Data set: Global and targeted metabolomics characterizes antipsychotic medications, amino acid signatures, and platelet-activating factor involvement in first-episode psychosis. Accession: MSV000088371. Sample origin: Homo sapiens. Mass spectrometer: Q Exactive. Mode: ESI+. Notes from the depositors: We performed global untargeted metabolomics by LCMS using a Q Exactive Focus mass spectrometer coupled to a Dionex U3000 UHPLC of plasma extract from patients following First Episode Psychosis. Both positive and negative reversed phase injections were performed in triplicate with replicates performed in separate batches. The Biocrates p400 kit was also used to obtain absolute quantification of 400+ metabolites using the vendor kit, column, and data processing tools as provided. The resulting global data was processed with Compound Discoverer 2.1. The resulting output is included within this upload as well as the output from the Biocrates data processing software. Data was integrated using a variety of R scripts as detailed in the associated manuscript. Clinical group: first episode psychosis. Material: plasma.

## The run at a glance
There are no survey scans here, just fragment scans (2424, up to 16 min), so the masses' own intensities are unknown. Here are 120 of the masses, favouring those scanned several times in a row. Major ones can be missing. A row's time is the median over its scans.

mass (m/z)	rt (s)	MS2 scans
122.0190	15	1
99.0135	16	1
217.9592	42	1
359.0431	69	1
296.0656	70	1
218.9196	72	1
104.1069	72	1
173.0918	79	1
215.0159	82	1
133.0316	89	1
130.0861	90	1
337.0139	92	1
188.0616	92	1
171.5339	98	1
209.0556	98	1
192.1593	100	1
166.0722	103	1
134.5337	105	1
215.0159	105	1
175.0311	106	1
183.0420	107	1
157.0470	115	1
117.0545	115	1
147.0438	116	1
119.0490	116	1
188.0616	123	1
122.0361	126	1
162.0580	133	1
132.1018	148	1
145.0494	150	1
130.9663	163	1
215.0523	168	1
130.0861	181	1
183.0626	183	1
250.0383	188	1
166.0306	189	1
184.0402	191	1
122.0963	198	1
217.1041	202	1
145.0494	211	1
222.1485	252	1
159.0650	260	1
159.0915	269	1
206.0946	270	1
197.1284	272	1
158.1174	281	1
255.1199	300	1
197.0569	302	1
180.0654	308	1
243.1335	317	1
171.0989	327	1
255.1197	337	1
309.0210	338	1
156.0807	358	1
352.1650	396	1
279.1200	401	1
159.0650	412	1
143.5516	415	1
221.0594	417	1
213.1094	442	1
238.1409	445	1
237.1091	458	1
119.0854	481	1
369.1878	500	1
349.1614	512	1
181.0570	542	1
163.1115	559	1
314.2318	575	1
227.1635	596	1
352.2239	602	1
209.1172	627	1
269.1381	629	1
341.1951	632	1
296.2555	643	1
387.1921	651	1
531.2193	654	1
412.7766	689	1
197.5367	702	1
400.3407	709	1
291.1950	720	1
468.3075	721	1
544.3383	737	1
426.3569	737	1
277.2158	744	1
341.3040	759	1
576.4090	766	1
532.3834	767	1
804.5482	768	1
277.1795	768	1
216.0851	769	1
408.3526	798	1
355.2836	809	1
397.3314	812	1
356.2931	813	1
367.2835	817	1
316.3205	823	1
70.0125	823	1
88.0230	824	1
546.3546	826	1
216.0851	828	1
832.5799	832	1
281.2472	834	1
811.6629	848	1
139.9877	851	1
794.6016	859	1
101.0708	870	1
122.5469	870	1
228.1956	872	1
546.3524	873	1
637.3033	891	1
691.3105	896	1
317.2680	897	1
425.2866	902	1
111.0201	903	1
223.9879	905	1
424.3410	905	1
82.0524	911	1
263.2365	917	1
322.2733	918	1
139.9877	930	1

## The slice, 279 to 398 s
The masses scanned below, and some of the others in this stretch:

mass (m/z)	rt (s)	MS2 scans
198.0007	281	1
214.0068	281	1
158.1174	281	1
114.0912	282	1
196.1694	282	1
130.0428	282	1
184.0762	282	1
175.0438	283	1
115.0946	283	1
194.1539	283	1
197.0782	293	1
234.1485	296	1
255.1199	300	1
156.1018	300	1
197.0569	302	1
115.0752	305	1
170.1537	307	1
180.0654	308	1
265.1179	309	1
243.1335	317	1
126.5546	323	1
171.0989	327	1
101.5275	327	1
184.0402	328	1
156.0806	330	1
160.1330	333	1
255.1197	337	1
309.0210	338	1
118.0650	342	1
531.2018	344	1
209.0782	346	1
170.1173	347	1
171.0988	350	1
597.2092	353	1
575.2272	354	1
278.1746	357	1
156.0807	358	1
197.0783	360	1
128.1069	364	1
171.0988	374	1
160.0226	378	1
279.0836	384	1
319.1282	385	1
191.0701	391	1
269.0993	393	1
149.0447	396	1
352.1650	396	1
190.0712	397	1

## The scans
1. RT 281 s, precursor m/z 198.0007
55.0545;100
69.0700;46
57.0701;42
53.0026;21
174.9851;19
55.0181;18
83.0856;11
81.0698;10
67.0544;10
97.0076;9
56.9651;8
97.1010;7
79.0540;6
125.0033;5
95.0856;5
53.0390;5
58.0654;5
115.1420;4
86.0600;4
No annotation.

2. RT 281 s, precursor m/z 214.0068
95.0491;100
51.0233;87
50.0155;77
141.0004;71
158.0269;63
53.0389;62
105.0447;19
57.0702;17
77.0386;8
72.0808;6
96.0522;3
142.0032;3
No annotation.

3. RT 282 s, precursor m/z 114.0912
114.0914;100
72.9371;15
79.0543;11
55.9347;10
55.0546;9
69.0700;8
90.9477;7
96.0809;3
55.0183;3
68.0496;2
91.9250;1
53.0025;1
Assigned product ions: 96.0809 C6H10N+, 79.0543 C6H7+, 69.0700 C5H9+, 55.0546 C4H7+. Ion formula C6H12NO+; adduct and structure open. Confidence 1.00.

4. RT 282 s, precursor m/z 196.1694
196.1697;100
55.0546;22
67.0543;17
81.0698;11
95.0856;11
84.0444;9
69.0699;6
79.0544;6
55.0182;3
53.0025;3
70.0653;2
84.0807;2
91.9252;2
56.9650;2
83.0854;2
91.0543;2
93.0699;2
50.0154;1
Fragment formulas: 95.0856 C7H11+, 81.0698 C6H9+, 67.0543 C5H7+, 55.0546 C4H7+. Ion C12H22NO+, likely [M+H]+ of C12H21NO; structure open. Confidence 0.75.
Structure candidates for C12H21NO [M+H]+, most likely first: 5-[(E)-oct-1-enyl]pyrrolidin-2-one, CCCCCCC=CC1CCC(=O)N1: 16%; not listed: 84%

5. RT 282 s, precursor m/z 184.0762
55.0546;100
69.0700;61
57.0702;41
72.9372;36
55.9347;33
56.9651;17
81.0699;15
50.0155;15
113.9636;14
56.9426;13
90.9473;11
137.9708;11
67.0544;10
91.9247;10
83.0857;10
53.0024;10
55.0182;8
Candidate ion formulas, none certain: C12H10NO+ 0.62.

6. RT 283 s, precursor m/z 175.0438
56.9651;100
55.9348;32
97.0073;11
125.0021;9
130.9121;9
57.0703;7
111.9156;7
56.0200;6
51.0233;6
By mass alone: 57.0703 C4H9+, 51.0233 C4H3+.

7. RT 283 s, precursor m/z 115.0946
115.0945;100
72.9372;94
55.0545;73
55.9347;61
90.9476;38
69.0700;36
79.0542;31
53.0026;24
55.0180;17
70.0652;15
Ion formula C6H12NO+; adduct and structure open. The selected precursor is its M+1 isotope peak. Confidence 0.98.

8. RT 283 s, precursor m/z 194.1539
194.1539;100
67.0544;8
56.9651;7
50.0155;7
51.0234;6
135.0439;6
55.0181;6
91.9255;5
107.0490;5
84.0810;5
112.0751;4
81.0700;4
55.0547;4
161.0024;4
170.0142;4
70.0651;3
Assigned product ions: 67.0544 C5H7+, 51.0234 C4H3+. Best ion formula, uncertain: C12H20NO+. Confidence 0.88.
Structure candidates for C12H19NO [M+H]+, most likely first: 3-(cyclohexylamino)cyclohex-2-en-1-one, O=C1C=C(NC2CCCCC2)CCC1: 8%; C=CCC1CCCC(=O)N2CCCC12: 3%; not listed: 89%

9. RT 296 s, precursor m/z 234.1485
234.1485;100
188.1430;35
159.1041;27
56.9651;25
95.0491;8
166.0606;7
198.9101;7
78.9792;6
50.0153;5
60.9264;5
Assigned product ions: 188.1430 C13H18N+, 95.0491 C6H7O+. Ion formula C14H20NO2+; adduct and structure open. Confidence 0.97.

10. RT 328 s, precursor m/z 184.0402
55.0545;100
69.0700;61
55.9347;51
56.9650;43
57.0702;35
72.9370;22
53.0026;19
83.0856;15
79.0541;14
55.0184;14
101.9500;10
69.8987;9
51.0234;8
By mass alone: 51.0234 C4H3+.

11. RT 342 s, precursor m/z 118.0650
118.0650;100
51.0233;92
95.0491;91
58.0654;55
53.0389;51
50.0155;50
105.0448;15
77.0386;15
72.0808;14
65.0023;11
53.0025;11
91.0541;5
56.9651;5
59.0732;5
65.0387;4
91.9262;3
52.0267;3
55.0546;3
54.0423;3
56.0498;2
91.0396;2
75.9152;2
Peaks explained: 91.0541 C7H7+, 77.0386 C6H5+, 53.0389 C4H5+, 51.0233 C4H3+. Ion formula C8H8N+; adduct and structure open. Confidence 0.99.

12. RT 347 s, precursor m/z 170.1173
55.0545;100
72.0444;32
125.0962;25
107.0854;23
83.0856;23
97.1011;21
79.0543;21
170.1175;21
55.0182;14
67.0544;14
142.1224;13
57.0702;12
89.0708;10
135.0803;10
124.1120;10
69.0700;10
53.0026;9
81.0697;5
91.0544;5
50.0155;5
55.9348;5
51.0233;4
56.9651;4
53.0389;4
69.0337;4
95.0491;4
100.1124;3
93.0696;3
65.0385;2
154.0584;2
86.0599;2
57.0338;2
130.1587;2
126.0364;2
Assigned ions: 72.0444 C3H6NO+, 55.0545 C4H7+. Ion formula C9H16NO2+; adduct and structure open. Confidence 1.00.

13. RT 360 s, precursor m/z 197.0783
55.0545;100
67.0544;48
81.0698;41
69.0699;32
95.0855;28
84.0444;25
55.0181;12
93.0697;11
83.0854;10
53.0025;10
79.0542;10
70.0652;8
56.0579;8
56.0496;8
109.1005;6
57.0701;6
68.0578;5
Assigned product ions: 81.0698 C6H9+, 69.0699 C5H9+, 67.0544 C5H7+, 55.0545 C4H7+. Best ion formula, uncertain: C8H14NaO4+. Confidence 0.52.
Structure candidates for C8H14O4 [M+Na]+, most likely first: Suberic acid, O=C(O)CCCCCCC(=O)O: 20%; not listed: 80%

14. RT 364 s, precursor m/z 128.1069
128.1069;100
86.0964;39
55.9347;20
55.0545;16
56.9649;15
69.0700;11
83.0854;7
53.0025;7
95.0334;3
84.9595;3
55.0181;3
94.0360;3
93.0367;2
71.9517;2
Fragment formulas: 86.0964 C5H12N+, 83.0854 C6H11+, 69.0700 C5H9+, 55.0545 C4H7+, 55.0181 C3H3O+, 53.0025 C3HO+. Ion C7H14NO+, likely [M+H]+ of C7H13NO; structure open. Confidence 0.97.
Structure candidates, most likely first: 1-acetylpiperidine, CC(=O)N1CCCCC1 as [M+H]+: 29%; 3-Amino-5-methylhexanoic acid, CC(C)CC(N)CC(=O)O as [M+H-H2O]+: 10%; not listed: 61%

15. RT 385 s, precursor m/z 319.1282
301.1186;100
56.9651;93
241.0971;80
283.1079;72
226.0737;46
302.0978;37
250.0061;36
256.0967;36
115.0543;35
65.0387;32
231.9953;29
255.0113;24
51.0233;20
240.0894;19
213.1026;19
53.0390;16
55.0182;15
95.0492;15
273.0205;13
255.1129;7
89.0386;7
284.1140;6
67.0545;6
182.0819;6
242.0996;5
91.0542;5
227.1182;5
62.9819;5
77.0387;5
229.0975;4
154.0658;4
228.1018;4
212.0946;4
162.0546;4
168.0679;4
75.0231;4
Fragments: 301.1186 C16H17N2O4+, 283.1079 C16H15N2O3+, 256.0967 C15H14NO3+, 241.0971 C14H13N2O2+. Ion C16H19N2O5+, likely [M+H]+ of C16H18N2O5; structure open. Confidence 0.95.
Structure candidates for C16H18N2O5 [M+H]+, most likely first: C=CC1=C(C)C(=O)NC1(O)C=C1NC(=O)C(CCC(=O)O)=C1C: 7%; C=CC1=C(C)C(O)(C=C2NC(=O)C(CCC(=O)O)=C2C)NC1=O: 4%; not listed: 89%

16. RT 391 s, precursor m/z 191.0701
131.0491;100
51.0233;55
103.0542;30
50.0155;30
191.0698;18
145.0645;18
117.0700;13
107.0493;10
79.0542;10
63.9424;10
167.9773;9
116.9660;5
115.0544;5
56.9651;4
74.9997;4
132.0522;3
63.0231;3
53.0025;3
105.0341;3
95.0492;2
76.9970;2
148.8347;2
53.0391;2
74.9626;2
Fragment formulas: 145.0645 C10H9O+, 131.0491 C9H7O+, 103.0542 C8H7+, 51.0233 C4H3+. Ion formula C11H11O3+; adduct and structure open. Confidence 0.96.

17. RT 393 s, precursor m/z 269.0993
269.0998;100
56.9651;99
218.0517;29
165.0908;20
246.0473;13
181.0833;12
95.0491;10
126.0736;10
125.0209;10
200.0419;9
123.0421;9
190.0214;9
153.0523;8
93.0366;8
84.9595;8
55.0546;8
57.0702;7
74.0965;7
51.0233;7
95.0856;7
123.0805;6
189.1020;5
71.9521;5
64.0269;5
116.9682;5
By mass alone: 95.0491 C6H7O+, 74.0965 C4H12N+, 57.0702 C4H9+, 55.0546 C4H7+, 51.0233 C4H3+.

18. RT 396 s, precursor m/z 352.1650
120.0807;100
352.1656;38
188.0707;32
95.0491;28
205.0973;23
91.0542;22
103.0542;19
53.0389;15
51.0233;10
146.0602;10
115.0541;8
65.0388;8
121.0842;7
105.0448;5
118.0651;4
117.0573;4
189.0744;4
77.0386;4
C20H21N3O3, [M+H]+: H-phe-trp-oh or an isomer (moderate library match). NC(Cc1ccccc1)C(=O)NC(Cc1c[nH]c2ccccc12)C(=O)O. Compound class: Carboxylic acids and derivatives.

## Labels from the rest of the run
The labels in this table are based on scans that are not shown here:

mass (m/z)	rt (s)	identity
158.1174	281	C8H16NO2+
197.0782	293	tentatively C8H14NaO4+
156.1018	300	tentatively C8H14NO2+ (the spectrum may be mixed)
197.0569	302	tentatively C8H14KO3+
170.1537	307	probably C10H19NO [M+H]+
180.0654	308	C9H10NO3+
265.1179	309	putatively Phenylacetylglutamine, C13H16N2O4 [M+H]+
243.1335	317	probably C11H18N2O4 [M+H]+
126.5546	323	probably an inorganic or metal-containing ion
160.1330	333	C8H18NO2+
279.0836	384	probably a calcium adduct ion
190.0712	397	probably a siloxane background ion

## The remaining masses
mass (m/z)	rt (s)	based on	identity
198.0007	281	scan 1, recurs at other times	unknown (perhaps background, or a peak's tail)
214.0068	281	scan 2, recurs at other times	unknown (perhaps background, or a peak's tail)
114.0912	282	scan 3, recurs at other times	C6H12NO+ (perhaps background, or a peak's tail)
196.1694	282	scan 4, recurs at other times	probably C12H21NO [M+H]+ (perhaps background, or a peak's tail)
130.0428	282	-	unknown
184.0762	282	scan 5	unknown
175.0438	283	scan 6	unknown
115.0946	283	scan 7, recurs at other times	perhaps an isotope peak of C6H12NO+ (perhaps background, or a peak's tail)
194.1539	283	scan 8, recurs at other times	tentatively C12H20NO+ (perhaps background, or a peak's tail)
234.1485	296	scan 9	C14H20NO2+
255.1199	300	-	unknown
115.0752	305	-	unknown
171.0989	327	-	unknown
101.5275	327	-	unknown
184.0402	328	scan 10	unknown
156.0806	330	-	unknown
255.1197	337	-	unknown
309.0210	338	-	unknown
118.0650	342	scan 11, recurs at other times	C8H8N+ (perhaps background, or a peak's tail)
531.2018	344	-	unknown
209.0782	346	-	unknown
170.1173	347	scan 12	C9H16NO2+
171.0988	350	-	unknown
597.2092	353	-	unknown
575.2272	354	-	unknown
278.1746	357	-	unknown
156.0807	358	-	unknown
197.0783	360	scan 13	tentatively C8H14NaO4+
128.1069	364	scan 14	probably C7H13NO [M+H]+
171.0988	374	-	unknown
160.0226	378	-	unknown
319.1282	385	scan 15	probably C16H18N2O5 [M+H]+
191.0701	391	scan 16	C11H11O3+
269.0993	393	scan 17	unknown
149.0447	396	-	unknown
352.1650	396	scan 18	tentatively H-phe-trp-oh or an isomer, C20H21N3O3 [M+H]+